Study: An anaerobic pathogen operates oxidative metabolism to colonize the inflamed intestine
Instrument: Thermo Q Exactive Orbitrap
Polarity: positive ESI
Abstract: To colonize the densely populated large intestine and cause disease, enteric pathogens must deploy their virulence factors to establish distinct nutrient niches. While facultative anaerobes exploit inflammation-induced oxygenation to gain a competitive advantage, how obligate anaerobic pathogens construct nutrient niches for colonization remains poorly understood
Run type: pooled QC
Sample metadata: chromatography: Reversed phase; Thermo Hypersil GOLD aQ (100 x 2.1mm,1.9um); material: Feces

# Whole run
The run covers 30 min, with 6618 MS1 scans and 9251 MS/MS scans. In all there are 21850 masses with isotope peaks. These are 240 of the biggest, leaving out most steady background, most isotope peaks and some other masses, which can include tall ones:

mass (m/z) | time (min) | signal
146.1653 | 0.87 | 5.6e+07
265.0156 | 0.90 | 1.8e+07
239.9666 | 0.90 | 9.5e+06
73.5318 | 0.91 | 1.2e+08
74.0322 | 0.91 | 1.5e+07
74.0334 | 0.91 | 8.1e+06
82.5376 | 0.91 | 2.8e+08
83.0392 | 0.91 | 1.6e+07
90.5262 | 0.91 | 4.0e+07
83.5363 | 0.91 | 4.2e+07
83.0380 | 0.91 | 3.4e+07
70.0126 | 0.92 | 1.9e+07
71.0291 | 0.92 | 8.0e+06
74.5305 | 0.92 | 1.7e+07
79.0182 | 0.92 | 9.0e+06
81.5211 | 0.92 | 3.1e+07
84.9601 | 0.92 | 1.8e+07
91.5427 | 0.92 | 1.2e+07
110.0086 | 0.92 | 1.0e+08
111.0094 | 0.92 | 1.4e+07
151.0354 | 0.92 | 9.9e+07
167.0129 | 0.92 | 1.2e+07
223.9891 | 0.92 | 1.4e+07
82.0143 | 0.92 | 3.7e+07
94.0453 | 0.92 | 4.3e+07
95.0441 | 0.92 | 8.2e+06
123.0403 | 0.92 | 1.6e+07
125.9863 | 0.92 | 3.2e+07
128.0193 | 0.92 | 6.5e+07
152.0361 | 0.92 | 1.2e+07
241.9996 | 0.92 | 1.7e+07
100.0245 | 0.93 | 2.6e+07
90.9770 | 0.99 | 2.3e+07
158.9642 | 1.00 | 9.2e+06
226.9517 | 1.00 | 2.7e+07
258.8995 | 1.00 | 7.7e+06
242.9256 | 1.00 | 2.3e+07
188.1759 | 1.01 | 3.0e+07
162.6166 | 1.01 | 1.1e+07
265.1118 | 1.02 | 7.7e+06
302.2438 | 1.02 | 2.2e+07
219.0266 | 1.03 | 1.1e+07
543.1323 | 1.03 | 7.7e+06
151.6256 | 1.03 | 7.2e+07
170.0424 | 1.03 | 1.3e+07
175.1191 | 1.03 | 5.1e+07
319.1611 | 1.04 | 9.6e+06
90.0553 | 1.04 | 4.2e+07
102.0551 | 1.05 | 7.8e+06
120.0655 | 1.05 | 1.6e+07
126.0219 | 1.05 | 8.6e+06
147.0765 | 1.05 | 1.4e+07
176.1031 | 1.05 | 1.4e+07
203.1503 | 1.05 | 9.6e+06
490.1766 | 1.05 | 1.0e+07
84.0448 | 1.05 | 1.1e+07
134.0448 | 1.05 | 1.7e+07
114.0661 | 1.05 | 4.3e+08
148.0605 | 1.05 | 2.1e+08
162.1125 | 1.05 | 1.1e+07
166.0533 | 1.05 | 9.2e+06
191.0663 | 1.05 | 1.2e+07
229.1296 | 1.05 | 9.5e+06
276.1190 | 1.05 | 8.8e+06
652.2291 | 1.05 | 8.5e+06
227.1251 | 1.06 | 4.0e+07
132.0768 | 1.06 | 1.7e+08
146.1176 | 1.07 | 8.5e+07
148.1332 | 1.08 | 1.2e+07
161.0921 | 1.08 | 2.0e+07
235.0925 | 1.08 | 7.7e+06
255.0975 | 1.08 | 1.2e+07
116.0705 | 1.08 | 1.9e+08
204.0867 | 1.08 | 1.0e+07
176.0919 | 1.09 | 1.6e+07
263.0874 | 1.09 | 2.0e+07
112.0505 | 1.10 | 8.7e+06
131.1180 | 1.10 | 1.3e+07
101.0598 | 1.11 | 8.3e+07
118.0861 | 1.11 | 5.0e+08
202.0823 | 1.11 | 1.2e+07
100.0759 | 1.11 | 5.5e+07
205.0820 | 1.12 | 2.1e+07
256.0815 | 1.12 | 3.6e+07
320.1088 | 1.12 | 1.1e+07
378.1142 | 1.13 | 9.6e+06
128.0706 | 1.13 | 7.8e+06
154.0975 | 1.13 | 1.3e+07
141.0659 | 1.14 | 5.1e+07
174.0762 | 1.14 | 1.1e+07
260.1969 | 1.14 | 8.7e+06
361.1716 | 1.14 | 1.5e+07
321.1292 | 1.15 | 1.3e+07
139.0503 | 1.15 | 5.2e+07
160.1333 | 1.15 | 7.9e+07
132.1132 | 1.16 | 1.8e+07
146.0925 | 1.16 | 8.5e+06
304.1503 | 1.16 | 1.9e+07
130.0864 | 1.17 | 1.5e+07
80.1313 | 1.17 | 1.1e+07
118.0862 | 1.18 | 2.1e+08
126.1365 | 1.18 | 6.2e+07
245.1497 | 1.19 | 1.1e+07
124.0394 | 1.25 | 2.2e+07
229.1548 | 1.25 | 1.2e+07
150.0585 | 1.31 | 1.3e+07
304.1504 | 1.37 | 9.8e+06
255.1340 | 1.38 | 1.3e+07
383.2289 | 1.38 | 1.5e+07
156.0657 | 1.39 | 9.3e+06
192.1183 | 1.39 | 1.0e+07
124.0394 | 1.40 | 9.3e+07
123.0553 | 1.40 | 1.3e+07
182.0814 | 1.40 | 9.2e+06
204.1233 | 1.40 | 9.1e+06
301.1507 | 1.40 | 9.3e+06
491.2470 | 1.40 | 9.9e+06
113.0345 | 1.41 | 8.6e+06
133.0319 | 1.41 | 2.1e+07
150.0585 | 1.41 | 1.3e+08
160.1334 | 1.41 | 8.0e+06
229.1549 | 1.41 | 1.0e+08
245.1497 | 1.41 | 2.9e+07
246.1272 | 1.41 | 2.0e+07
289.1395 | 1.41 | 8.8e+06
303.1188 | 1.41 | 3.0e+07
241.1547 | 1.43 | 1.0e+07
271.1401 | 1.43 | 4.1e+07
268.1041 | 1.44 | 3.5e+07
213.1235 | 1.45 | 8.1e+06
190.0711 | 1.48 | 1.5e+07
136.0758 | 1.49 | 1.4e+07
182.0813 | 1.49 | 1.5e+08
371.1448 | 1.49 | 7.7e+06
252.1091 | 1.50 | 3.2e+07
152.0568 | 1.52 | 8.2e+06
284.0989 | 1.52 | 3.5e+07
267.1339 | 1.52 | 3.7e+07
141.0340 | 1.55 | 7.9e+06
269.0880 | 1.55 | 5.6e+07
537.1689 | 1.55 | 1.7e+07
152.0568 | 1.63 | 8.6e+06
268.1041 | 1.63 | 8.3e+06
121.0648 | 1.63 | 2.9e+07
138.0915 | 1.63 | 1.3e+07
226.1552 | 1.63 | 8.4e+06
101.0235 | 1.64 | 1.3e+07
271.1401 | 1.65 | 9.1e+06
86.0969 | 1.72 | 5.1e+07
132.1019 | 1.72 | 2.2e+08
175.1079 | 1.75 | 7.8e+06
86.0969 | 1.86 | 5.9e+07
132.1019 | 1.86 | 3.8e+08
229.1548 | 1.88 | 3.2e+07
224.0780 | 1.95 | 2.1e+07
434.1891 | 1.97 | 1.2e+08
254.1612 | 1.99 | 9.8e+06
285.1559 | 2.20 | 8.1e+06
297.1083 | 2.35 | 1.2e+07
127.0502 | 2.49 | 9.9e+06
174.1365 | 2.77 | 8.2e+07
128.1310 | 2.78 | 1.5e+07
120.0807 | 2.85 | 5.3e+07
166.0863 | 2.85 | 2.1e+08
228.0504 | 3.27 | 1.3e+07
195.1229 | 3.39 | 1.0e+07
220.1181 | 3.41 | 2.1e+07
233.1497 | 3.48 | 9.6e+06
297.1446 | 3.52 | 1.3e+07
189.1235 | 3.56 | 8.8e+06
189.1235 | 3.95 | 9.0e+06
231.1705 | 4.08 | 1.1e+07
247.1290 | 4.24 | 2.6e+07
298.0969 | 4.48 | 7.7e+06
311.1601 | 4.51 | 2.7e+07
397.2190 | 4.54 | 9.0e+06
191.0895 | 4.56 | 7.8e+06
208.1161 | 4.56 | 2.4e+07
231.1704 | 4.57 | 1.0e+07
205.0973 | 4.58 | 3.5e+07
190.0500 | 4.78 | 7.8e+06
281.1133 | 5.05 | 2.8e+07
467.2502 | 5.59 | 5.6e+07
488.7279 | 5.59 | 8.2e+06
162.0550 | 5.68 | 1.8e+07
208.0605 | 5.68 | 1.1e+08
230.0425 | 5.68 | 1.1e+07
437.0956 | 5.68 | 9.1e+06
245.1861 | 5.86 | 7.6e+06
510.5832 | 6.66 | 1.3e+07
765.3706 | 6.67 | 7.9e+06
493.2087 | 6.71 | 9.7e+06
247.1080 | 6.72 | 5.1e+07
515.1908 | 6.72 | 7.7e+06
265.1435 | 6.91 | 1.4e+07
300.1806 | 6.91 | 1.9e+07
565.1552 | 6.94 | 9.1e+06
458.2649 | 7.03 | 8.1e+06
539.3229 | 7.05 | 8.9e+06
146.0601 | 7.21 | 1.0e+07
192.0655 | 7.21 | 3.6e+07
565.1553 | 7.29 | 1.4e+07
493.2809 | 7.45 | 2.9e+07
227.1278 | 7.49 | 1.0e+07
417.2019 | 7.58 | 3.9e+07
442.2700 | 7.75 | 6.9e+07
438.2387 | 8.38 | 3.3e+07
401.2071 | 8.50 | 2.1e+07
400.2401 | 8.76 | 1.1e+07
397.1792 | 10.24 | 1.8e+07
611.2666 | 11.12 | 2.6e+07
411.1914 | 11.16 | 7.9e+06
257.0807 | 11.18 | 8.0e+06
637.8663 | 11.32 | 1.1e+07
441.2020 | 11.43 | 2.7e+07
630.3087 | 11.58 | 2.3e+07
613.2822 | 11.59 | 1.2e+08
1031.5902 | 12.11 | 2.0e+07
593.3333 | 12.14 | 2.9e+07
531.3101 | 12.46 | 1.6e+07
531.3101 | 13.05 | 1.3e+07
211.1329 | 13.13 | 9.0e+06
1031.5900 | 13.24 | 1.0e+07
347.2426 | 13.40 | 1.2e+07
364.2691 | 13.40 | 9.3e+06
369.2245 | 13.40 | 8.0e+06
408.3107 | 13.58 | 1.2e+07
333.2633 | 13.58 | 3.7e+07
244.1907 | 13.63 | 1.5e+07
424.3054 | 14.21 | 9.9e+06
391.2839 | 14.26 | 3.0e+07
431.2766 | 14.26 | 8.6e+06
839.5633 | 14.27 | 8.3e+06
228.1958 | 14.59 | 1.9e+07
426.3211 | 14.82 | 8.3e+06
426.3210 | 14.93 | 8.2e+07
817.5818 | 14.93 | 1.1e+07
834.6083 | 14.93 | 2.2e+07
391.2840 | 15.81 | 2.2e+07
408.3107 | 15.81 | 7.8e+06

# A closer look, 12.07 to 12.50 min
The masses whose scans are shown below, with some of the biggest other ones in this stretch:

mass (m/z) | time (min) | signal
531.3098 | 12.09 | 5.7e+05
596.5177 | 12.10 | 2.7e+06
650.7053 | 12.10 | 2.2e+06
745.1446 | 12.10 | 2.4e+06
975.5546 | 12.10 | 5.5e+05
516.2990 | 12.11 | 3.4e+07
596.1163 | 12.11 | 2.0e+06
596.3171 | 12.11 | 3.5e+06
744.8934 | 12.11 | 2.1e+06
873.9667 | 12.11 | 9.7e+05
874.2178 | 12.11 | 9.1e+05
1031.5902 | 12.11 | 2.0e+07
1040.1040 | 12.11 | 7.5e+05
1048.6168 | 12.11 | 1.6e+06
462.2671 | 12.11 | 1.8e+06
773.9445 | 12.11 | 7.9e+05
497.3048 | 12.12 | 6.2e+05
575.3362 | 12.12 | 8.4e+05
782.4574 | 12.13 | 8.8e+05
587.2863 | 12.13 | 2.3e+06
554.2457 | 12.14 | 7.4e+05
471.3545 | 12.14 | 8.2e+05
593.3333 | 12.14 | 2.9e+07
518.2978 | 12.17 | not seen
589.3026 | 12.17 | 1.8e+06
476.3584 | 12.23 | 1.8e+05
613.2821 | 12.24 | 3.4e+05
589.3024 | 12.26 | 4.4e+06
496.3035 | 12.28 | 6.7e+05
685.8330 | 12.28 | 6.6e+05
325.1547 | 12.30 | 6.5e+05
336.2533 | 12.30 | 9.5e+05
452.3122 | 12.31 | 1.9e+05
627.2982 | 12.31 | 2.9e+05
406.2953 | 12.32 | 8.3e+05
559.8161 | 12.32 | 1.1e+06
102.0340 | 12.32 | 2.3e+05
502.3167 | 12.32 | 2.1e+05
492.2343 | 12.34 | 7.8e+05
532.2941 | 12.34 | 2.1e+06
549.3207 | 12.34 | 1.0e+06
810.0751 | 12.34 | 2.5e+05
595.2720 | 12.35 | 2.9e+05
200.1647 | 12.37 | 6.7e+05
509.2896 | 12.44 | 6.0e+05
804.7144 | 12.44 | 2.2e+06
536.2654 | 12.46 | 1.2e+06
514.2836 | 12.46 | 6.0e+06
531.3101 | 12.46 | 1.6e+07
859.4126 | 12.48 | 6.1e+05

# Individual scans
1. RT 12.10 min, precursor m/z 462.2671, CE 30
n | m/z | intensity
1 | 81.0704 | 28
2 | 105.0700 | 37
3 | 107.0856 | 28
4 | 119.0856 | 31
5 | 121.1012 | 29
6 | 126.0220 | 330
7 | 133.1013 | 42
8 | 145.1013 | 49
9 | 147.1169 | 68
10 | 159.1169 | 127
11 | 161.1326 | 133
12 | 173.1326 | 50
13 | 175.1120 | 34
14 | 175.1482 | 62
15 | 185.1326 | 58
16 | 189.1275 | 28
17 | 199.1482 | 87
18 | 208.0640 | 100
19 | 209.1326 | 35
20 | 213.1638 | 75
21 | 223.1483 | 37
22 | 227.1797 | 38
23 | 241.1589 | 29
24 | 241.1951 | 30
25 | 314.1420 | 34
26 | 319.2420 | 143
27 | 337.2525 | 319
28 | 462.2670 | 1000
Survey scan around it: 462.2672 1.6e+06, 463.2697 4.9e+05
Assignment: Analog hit: taurohyocholic acid | CC(CCC(=O)NCCS(=O)(=O)O)C1CCC2C3C(O)C(O)C4CC(O)CCC4(C)C3CCC12C | [M+H-2H2O]+ | delta -18.0106 | -H2O. Ion formula C26H40NO4S+. The link is tentative.
Fragment ions:
- 105.0700 C8H9+
- 119.0856 C9H11+
- 126.0220 C2H8NO3S+
- 133.1013 C10H13+
- 145.1013 C11H13+
- 147.1169 C11H15+
- 159.1169 C12H15+
- 161.1326 C12H17+
- 173.1326 C13H17+
- 175.1120 C12H15O+
- 175.1482 C13H19+
- 185.1326 C14H17+
- 189.1275 C13H17O+
- 199.1482 C15H19+
- 208.0640 C7H14NO4S+
- 209.1326 C16H17+
- 213.1638 C16H21+
- 223.1483 C17H19+
- 227.1797 C17H23+
- 241.1589 C17H21O+
- 241.1951 C18H25+
- 314.1420 C15H24NO4S+ (loss of C11H16)
- 319.2420 C24H31+
- 337.2525 C24H33O+ (loss of C2H7NO3S)
- 462.2670 precursor

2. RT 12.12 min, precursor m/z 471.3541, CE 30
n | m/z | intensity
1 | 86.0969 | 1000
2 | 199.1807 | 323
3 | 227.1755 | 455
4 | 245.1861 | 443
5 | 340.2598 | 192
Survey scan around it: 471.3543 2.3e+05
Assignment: Ion C24H47N4O5+, likely [M+H]+ of C24H46N4O5; structure open.
Fragment ions:
- 86.0969 C5H12N+
- 199.1807 C11H23N2O+
- 227.1755 C12H23N2O2+
- 245.1861 C12H25N2O3+
- 340.2598 C18H34N3O3+ (loss of C6H13NO2)

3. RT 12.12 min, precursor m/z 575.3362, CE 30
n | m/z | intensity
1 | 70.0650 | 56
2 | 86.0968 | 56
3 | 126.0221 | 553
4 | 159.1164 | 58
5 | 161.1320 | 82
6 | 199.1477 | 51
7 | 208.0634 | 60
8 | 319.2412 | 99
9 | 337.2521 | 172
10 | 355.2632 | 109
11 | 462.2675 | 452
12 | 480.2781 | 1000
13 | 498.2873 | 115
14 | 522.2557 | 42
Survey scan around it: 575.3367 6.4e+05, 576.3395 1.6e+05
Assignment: Ion C28H51N2O8S+, likely [M+NH4]+ of C28H47NO8S; structure open. Class: Steroids and steroid derivatives.
Fragment ions:
- 70.0650 C4H8N+
- 86.0968 C5H12N+
- 126.0221 C2H8NO3S+
- 159.1164 C12H15+
- 161.1320 C12H17+
- 199.1477 C15H19+
- 319.2412 C16H35N2O2S+
- 337.2521 C16H37N2O3S+
- 462.2675 C26H40NO4S+
- 480.2781 C26H42NO5S+
- 498.2873 C26H44NO6S+ (loss of C2H7NO2)

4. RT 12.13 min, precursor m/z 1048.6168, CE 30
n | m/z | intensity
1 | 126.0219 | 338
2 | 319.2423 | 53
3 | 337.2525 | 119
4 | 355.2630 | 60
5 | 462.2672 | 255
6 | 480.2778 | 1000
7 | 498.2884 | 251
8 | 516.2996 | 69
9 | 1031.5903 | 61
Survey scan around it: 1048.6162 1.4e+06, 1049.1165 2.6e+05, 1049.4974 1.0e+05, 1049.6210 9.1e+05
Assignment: Ion formula C52H94N3O14S2+; adduct and structure open. Another ion of the same compound would help confirm this.
Fragment ions:
- 126.0219 C2H8NO3S+
- 355.2630 C24H35O2+
- 480.2778 C26H42NO5S+
- 498.2884 C26H44NO6S+
- 1031.5903 C52H91N2O14S2+ (loss of NH3)

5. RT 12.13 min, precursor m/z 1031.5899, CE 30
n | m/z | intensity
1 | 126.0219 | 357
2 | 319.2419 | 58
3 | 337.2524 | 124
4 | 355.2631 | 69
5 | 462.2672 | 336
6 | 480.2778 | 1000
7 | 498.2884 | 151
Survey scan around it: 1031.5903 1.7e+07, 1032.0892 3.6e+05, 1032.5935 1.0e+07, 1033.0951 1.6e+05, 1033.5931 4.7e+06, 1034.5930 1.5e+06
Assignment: Ion formula C52H91N2O14S2+; adduct and structure open.
Fragment ions:
- 126.0219 C2H8NO3S+
- 355.2631 C24H35O2+
- 462.2672 C26H40NO4S+
- 480.2778 C26H42NO5S+
- 498.2884 C26H44NO6S+

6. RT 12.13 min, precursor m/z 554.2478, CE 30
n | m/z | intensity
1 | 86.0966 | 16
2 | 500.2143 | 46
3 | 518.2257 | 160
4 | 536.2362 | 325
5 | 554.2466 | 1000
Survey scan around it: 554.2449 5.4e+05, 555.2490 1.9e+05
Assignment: Precursor loses 2 H2O to 518.2257. Formula candidates: C27H37N3NaO8+ 0.64. Top candidate: [M+Na]+ of C27H37N3O8. Under C27H37N3NaO8+: assigned ions: 536.2362 C27H35N3NaO7+, 86.0966 C5H12N+.

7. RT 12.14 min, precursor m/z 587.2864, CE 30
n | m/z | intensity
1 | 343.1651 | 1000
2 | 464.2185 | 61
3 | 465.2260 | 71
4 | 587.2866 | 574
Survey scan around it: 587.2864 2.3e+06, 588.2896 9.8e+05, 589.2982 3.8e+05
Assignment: Ion C33H39N4O6+, likely [M+H]+ of C33H38N4O6; structure open. Class: Tetrapyrroles and derivatives.
Ranked candidates for C33H38N4O6 [M+H]+:
- 15% C=CC1=C(C)C(Cc2[nH]c(C=C3N=C(CC4NC(=O)C(C)=C4C=C)C(C)=C3CCC(=O)O)c(CCC(=O)O)c2C)NC1=O (in silico)
- 85% none of these
Fragment ions:
- 343.1651 C19H23N2O4+
- 464.2185 C26H30N3O5+ (loss of C7H9NO)
- 587.2866 precursor

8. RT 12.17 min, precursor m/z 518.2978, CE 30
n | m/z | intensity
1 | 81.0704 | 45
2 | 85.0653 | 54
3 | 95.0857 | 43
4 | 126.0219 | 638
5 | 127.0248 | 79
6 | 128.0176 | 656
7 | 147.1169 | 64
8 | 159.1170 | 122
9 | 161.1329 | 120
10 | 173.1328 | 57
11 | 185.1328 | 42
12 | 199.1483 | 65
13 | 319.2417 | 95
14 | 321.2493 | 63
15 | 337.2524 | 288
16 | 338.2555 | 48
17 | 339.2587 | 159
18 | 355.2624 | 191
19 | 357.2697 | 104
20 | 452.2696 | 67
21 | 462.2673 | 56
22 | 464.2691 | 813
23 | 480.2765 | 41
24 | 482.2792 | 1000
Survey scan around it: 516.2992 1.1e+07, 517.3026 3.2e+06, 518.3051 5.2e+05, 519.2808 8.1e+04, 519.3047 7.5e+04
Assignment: Small ions: 173.1328 C13H17+, 161.1329 C12H17+, 159.1170 C12H15+, 147.1169 C11H15+, 85.0653 C5H9O+.

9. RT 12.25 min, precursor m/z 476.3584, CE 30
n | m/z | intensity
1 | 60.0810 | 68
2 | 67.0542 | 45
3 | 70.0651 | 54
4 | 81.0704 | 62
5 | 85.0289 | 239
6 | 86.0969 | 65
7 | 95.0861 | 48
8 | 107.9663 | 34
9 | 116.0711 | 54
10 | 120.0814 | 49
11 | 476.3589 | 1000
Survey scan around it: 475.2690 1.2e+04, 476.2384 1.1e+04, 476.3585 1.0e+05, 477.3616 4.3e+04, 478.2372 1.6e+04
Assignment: Tentative composition C25H50NO7+.
Fragment ions:
- 60.0810 C3H10N+
- 67.0542 C5H7+
- 70.0651 C4H8N+
- 81.0704 C6H9+
- 85.0289 C4H5O2+
- 86.0969 C5H12N+
- 95.0861 C7H11+
- 116.0711 C5H10NO2+
- 120.0814 C8H10N+
- 476.3589 precursor

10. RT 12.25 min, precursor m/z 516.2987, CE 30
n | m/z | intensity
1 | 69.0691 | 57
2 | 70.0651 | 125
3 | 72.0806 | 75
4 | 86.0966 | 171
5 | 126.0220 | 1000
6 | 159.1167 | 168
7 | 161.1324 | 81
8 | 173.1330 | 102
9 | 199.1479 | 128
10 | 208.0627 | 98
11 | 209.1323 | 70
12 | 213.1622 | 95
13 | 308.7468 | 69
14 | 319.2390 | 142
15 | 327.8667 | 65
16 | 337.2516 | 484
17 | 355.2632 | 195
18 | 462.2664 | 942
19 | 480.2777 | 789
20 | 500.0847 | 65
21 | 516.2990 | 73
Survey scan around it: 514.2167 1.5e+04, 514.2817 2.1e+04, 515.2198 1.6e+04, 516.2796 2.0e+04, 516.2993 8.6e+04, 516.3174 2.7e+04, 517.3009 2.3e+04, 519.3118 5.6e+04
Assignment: Level 3: C26H45NO7S | [M+H]+ | taurohyocholic acid or isomer | CC(CCC(=O)NCCS(=O)(=O)O)C1CCC2C3C(O)C(O)C4CC(O)CCC4(C)C3CCC12C.
Fragment ions:
- 126.0220 C2H8NO3S+
- 159.1167 C12H15+
- 161.1324 C12H17+
- 173.1330 C13H17+
- 199.1479 C15H19+
- 209.1323 C16H17+
- 355.2632 C24H35O2+
- 462.2664 C26H40NO4S+ (loss of 3 H2O)
- 480.2777 C26H42NO5S+ (loss of 2 H2O)
- 516.2990 precursor

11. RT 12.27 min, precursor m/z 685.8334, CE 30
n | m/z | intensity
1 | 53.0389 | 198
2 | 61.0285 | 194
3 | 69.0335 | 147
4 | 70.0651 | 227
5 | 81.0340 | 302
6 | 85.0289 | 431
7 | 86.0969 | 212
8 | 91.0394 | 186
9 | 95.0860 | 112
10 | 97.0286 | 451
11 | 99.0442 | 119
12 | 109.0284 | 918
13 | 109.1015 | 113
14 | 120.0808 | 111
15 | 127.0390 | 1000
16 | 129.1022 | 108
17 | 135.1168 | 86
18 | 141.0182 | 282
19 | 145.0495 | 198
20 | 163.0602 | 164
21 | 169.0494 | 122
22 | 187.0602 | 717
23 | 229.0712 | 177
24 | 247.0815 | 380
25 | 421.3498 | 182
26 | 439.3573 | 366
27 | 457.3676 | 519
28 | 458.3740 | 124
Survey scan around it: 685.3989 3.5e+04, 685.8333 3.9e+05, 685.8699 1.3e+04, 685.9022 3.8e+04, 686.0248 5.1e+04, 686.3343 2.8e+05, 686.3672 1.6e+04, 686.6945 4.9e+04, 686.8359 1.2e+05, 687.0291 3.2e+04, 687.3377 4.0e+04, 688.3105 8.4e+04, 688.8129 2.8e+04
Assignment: Small ions: 163.0602 C6H11O5+, 145.0495 C6H9O4+, 141.0182 C6H5O4+, 135.1168 C10H15+, 129.1022 C6H13N2O+, 127.0390 C6H7O3+, 120.0808 C8H10N+, 109.1015 C8H13+, 109.0284 C6H5O2+, 99.0442 C5H7O2+, 97.0286 C5H5O2+, 95.0860 C7H11+, 91.0394 C3H7O3+, 86.0969 C5H12N+, 85.0289 C4H5O2+, 81.0340 C5H5O+, 70.0651 C4H8N+, 69.0335 C4H5O+, 61.0285 C2H5O2+, 53.0389 C4H5+. The spectrum may be mixed.

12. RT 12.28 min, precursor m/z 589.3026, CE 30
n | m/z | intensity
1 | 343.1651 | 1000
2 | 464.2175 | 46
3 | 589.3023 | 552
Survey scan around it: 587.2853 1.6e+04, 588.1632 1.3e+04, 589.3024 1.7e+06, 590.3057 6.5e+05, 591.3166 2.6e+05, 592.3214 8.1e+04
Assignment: [M+H]+ of C33H40N4O6; best candidate, uncertain: C=CC1=C(C)C(CC2=NC(=Cc3[nH]c(CC4NC(=O)C(C)=C4CC)c(C)c3CCC(=O)O)C(CCC(=O)O)=C2C)NC1=O. Class: Tetrapyrroles and derivatives.
Ranked candidates for C33H40N4O6 [M+H]+:
- 61% C=CC1=C(C)C(CC2=NC(=Cc3[nH]c(CC4NC(=O)C(C)=C4CC)c(C)c3CCC(=O)O)C(CCC(=O)O)=C2C)NC1=O
- 39% none of these
Fragment ions:
- 343.1651 C19H23N2O4+
- 464.2175 C26H30N3O5+ (loss of C7H11NO)
- 589.3023 precursor

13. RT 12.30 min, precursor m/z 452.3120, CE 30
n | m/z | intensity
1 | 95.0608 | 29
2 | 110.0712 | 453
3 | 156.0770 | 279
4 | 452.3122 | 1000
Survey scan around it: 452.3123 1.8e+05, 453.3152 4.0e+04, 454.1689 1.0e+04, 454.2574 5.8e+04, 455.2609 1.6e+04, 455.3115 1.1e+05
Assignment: Formula candidates: C24H42N3O5+ 0.88. Top candidate: [M+H]+ of C24H41N3O5. Under C24H42N3O5+: fragment formulas: 156.0770 C6H10N3O2+, 110.0712 C5H8N3+, 95.0608 C5H7N2+.

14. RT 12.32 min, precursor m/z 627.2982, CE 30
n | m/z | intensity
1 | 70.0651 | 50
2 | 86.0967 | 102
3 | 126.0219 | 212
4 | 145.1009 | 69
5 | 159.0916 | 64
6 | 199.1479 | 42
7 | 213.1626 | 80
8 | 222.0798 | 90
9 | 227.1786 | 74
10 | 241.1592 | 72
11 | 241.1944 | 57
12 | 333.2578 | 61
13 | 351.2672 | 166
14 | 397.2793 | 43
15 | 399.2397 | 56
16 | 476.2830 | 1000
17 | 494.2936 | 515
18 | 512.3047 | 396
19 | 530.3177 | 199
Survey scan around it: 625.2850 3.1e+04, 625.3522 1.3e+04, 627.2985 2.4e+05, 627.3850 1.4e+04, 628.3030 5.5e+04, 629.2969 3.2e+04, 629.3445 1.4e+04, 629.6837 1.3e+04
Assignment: Ion C27H51N2O10S2+, likely [M+NH4]+ of C27H47NO10S2; structure open.

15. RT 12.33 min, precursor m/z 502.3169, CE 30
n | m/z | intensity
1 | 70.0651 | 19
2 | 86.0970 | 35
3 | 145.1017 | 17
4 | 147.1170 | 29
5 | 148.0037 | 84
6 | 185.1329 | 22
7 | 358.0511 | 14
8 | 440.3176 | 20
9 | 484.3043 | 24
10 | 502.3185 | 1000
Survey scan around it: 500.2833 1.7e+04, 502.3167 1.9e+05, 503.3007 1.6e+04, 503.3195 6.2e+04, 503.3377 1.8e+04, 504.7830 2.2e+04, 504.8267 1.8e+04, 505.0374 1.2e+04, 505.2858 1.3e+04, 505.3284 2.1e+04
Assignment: Tentative composition C29H44NO6+.
Ranked candidates for C29H43NO6 [M+H]+:
- 15% Delaminomycin A, CCC(O)C(C)C=CC=CC(O)CC1C=CC2CC(C)CC(C)C2C1(C)C(O)=C1C(=O)NC(O)C1=O
- 4% C=C1CCC2C(C)(COC(C)=O)C(OC(C)=O)CCC2(C)C1CC(NC1CCCC1)C1=CCOC1=O
- 81% none of these
Fragment ions:
- 70.0651 C4H8N+
- 86.0970 C5H12N+
- 145.1017 C11H13+
- 147.1170 C11H15+
- 185.1329 C14H17+
- 440.3176 C28H42NO3+ (loss of CH2O3)
- 502.3185 precursor

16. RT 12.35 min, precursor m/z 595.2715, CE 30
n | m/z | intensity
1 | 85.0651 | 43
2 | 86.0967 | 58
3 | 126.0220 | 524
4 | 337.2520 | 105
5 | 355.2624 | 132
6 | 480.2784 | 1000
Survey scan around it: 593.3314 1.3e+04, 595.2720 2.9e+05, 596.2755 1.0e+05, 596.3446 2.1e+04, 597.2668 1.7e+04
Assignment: Ion C26H47N2O9S2+, likely [M+NH4]+ of C26H43NO9S2; structure open.

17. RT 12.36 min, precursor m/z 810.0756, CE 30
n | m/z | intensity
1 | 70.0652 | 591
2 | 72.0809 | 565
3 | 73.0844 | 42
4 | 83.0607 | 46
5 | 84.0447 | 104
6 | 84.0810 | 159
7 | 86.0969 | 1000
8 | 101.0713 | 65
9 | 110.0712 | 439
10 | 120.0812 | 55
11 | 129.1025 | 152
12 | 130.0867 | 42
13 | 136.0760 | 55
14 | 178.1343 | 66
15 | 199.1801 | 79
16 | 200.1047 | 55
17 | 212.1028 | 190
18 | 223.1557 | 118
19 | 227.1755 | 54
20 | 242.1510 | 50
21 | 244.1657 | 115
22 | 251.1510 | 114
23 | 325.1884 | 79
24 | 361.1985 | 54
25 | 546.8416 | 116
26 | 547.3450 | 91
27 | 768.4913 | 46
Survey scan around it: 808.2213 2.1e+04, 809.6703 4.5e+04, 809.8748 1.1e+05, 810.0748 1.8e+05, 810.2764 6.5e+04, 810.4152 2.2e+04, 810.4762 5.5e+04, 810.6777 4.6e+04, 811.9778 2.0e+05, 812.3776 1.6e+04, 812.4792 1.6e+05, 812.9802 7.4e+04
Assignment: Small ions: 136.0760 C8H10NO+, 129.1025 C6H13N2O+, 120.0812 C8H10N+, 110.0712 C5H8N3+, 101.0713 C4H9N2O+, 86.0969 C5H12N+, 84.0810 C5H10N+, 84.0447 C4H6NO+, 72.0809 C4H10N+, 70.0652 C4H8N+. The spectrum may be mixed.

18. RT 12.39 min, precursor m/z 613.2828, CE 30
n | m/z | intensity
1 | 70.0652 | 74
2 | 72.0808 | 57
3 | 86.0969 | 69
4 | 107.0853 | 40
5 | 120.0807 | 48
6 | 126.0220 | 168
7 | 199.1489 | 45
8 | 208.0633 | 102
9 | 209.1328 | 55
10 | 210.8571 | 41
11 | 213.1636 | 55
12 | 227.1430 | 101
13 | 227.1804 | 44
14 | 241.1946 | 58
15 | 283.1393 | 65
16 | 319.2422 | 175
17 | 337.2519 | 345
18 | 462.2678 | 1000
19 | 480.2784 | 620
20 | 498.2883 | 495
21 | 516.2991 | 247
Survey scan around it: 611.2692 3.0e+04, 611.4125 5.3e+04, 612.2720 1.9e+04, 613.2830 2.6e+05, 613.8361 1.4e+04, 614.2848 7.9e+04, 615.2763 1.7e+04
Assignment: Ion formula C26H49N2O10S2+; adduct and structure open.

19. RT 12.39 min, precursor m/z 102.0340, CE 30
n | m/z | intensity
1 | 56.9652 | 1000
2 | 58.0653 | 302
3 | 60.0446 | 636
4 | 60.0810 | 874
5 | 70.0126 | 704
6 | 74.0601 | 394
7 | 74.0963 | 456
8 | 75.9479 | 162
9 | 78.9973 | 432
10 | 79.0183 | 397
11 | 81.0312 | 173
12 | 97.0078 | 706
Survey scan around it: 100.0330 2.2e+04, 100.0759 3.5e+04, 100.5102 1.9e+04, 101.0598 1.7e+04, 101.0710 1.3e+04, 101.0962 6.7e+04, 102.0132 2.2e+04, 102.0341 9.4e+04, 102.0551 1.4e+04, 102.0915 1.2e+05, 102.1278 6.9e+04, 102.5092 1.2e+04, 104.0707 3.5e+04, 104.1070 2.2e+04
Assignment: No annotation. The spectrum may be mixed.

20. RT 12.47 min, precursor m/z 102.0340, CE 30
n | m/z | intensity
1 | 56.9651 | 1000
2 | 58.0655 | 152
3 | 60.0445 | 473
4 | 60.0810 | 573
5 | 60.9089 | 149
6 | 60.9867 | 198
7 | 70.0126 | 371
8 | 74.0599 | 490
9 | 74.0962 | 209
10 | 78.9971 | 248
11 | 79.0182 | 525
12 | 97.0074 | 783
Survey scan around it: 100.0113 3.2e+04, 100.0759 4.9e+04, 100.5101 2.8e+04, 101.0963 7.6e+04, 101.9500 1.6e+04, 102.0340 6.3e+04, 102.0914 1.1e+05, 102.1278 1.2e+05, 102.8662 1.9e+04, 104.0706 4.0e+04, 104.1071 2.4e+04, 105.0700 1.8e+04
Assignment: No annotation. The spectrum may be mixed.

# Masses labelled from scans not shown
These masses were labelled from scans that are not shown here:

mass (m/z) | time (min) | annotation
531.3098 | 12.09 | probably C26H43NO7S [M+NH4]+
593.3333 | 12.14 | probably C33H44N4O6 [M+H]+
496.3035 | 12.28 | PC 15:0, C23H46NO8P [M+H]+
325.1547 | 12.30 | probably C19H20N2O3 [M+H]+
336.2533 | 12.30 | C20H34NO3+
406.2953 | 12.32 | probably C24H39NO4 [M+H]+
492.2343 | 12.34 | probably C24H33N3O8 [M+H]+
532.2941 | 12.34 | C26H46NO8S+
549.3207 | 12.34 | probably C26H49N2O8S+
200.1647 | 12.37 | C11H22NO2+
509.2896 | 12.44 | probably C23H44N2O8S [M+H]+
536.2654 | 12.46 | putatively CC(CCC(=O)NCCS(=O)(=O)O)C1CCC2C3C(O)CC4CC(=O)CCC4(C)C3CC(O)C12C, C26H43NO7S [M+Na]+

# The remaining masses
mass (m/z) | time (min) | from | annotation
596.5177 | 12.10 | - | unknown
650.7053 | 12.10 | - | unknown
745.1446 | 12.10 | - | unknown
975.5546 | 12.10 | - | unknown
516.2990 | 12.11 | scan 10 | tentatively taurohyocholic acid or an isomer, C26H45NO7S [M+H]+
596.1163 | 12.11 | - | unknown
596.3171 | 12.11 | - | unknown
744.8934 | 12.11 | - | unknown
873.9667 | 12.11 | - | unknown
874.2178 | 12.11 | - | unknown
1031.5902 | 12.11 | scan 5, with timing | probably [2M+H]+ of the molecule that gives 516.2990 (tentatively taurohyocholic acid or an isomer)
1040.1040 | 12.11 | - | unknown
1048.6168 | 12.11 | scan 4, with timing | probably [2M+NH4]+ of the molecule that gives 516.2990 (tentatively taurohyocholic acid or an isomer)
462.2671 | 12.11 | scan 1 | C26H40NO4S+
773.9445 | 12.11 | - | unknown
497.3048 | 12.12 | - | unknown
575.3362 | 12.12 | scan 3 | probably C28H47NO8S [M+NH4]+
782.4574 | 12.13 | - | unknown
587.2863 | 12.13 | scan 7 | probably C33H38N4O6 [M+H]+
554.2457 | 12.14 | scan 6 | unknown
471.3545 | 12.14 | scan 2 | probably C24H46N4O5 [M+H]+
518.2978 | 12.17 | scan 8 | unknown
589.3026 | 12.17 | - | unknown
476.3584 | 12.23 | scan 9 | tentatively C25H50NO7+
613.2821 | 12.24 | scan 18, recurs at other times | probably C26H49N2O10S2+ (perhaps background, or a peak's tail)
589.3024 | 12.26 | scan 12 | tentatively C=CC1=C(C)C(CC2=NC(=Cc3[nH]c(CC4NC(=O)C(C)=C4CC)c(C)c3CCC(=O)O)C(CCC(=O)O)=C2C)NC1=O, C33H40N4O6 [M+H]+
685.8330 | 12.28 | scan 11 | unknown
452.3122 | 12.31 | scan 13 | unknown
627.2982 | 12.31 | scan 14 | probably C27H47NO10S2 [M+NH4]+
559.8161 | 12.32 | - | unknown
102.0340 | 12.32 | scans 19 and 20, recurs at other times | unknown (perhaps background, or a peak's tail)
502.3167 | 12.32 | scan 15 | tentatively C29H44NO6+
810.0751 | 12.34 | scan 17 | unknown
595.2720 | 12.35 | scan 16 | probably C26H43NO9S2 [M+NH4]+
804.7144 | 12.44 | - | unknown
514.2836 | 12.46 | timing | probably [M+H]+ of the molecule that gives 536.2654 (C26H43NO7S)
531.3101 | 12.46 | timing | probably [M+NH4]+ of the molecule that gives 536.2654 (C26H43NO7S)
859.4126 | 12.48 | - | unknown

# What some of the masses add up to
- At 12.11 min, 3 masses probably come from one molecule, tentatively taurohyocholic acid or an isomer (C26H45NO7S): 516.2990 [M+H]+, 1031.5902 [2M+H]+ and 1048.6168 [2M+NH4]+.
- At 12.46 min, 3 masses probably come from one molecule, putatively CC(CCC(=O)NCCS(=O)(=O)O)C1CCC2C3C(O)CC4CC(=O)CCC4(C)C3CC(O)C12C (C26H43NO7S): 536.2654 [M+Na]+, 514.2836 [M+H]+ and 531.3101 [M+NH4]+.